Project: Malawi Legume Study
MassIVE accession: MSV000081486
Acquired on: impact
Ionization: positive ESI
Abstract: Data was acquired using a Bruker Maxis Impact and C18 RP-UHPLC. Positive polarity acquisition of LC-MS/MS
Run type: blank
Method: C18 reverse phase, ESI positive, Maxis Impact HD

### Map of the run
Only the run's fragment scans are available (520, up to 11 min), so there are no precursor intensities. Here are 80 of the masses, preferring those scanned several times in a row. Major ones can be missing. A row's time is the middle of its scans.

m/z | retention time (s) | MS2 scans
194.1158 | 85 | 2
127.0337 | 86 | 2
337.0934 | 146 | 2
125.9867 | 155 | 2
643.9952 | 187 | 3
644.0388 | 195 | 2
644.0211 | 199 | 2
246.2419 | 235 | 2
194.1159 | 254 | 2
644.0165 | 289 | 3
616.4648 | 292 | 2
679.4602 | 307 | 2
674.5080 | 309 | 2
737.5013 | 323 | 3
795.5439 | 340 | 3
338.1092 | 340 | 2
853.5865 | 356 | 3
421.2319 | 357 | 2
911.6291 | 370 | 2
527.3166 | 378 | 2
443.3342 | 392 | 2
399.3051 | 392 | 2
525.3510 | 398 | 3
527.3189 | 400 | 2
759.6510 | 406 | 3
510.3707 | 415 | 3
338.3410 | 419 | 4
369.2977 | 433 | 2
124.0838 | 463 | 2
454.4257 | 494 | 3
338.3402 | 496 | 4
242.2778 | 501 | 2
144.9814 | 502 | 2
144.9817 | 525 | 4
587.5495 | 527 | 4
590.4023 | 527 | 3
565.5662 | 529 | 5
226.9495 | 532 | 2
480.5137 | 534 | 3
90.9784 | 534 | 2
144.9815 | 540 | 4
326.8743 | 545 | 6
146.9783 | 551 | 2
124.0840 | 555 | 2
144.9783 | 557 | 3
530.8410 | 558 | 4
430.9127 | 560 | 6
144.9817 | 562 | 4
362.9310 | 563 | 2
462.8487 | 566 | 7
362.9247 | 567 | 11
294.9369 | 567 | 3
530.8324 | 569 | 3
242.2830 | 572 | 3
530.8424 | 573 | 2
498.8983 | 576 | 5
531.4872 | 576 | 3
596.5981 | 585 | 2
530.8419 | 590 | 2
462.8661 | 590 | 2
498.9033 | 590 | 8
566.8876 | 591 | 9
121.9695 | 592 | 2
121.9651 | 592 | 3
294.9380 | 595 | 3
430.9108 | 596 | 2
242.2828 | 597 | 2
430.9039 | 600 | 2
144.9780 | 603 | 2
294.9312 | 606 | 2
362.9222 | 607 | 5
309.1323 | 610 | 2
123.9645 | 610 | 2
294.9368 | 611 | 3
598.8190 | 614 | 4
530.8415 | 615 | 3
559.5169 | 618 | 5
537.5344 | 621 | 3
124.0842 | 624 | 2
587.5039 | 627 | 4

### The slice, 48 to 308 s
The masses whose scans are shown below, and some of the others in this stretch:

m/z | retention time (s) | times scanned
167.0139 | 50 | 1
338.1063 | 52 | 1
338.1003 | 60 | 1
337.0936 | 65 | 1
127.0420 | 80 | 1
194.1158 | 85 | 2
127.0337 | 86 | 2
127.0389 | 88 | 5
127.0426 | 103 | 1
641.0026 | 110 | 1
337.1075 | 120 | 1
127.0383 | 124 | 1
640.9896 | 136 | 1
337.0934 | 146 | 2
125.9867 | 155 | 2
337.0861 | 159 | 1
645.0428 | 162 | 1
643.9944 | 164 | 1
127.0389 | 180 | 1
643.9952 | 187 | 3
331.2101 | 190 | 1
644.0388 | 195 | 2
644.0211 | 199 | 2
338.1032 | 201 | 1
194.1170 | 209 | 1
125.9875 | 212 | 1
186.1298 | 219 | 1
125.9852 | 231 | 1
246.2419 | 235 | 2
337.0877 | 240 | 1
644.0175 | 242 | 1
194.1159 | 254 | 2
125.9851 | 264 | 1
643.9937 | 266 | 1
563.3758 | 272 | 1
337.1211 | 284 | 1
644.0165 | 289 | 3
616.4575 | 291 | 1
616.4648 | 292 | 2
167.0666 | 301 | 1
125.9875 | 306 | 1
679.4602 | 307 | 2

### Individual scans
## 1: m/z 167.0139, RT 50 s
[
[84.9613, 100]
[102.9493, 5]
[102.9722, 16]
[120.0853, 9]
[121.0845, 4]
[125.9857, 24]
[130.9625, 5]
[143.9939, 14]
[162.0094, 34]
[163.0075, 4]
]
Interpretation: Reads as inorganic or metal-containing ion. Estimated probability 0.80.

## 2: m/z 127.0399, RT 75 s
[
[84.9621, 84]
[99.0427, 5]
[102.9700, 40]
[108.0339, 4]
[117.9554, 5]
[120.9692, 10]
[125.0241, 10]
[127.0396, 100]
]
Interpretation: Reads as inorganic or metal-containing ion. Estimated probability 0.80.

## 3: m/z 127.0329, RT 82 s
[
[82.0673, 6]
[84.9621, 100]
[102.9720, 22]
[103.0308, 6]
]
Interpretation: Reads as inorganic or metal-containing ion. Estimated probability 0.80.

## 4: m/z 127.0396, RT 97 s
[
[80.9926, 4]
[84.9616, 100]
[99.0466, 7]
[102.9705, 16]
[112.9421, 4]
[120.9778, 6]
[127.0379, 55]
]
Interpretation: Reads as inorganic or metal-containing ion. Estimated probability 0.80.

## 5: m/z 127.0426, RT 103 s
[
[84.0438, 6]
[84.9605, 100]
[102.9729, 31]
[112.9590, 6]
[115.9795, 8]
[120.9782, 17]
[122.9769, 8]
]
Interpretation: Reads as inorganic or metal-containing ion. Estimated probability 0.80.

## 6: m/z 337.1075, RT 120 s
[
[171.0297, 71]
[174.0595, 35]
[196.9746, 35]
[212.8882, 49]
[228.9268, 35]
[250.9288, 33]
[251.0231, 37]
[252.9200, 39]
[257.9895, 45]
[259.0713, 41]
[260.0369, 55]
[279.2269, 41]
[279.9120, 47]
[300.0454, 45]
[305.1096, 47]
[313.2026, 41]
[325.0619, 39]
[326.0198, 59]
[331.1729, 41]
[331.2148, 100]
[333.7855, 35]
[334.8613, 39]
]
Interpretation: Tentative composition C18H18NaO5+. This ion alone may not settle the call.

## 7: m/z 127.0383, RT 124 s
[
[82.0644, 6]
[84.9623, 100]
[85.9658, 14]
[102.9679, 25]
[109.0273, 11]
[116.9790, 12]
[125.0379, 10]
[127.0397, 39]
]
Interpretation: Reads as inorganic or metal-containing ion. Estimated probability 0.80.

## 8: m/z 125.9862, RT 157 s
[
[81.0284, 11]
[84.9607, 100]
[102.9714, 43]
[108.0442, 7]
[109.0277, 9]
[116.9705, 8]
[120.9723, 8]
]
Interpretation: Probably not a sample metabolite as such: calcium adduct ion, CaC3H4NO2+. Estimated probability 0.65.

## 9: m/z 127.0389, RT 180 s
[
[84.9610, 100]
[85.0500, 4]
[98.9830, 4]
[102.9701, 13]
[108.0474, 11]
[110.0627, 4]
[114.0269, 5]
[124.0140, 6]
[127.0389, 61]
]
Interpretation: Tentative composition C6H7O3+. A better scan would help confirm this. Much of the strong signal is not assigned to this ion.

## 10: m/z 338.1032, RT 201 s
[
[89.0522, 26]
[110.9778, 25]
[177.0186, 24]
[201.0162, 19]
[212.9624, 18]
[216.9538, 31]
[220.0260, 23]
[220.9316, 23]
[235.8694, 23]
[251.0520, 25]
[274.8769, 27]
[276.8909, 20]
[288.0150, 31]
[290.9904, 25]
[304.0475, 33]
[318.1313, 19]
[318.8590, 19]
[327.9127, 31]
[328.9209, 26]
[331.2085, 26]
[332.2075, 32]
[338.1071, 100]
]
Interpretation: Tentative composition C17H17NNaO5+. This ion alone may not settle the call.

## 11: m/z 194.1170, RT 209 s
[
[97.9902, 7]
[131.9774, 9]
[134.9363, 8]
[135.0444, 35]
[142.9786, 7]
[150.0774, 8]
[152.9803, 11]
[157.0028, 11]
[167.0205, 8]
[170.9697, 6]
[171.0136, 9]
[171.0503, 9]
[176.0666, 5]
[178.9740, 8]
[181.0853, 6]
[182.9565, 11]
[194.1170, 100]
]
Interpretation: Tentative composition C11H16NO2+. A better scan would help confirm this.

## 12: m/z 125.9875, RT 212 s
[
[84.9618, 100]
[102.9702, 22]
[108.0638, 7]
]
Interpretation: Tentative composition C3H6Cl2N+. Estimated probability 0.54.
Annotated peaks: 84.9618 CH3Cl2+ (C2H3N lost)

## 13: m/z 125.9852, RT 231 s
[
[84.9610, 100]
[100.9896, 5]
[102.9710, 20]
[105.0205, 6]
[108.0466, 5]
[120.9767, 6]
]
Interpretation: Probably not a sample metabolite as such: calcium adduct ion, CaC3H4NO2+. Estimated probability 0.65.

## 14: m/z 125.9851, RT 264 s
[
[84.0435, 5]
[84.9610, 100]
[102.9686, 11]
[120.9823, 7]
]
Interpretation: Probably not a sample metabolite as such: calcium adduct ion, CaC3H4NO2+. Estimated probability 0.89.

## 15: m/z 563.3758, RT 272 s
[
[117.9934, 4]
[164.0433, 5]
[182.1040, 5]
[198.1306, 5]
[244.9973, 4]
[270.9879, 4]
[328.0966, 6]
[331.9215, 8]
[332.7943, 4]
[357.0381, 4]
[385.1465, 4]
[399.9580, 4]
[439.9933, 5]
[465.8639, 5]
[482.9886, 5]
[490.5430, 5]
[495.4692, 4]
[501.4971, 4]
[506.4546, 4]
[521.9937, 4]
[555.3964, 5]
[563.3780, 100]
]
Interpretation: Tentative composition C27H56NaO10+. This ion alone may not settle the call.

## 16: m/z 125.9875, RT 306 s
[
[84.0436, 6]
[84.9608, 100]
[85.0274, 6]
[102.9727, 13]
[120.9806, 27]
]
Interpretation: Reads as inorganic or metal-containing ion. Estimated probability 0.80.

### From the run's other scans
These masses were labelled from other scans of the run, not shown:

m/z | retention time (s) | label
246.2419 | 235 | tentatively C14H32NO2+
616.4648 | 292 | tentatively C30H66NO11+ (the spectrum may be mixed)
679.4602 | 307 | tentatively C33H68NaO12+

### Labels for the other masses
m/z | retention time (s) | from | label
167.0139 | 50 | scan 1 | probably an inorganic or metal-containing ion
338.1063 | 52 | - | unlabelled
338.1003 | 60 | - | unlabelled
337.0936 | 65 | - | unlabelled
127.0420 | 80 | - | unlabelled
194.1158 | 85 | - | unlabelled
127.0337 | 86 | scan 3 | probably an inorganic or metal-containing ion
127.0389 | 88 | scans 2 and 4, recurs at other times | probably an inorganic or metal-containing ion (perhaps background, or a peak's tail)
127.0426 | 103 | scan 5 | probably an inorganic or metal-containing ion
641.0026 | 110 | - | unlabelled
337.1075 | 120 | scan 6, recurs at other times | tentatively C18H18NaO5+ (perhaps background, or a peak's tail)
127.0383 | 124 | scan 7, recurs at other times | probably an inorganic or metal-containing ion (perhaps background, or a peak's tail)
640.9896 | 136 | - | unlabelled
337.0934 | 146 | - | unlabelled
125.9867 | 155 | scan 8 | probably a calcium adduct ion
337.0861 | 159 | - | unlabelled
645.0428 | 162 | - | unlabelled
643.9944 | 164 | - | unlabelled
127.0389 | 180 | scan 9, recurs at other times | tentatively C6H7O3+ (the spectrum may be mixed) (perhaps background, or a peak's tail)
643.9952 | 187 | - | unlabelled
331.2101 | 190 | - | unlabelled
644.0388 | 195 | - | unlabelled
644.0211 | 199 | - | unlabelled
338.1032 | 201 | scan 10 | tentatively C17H17NNaO5+
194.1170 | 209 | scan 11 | tentatively C11H16NO2+
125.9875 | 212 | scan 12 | tentatively C3H6Cl2N+
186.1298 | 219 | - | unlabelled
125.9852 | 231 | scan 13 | probably a calcium adduct ion
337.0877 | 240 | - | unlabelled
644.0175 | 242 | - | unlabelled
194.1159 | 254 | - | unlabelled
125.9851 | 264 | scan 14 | probably a calcium adduct ion
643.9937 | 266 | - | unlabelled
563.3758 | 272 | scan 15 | tentatively C27H56NaO10+
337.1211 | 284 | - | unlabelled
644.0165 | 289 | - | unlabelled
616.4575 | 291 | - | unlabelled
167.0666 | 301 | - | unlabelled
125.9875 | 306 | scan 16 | probably an inorganic or metal-containing ion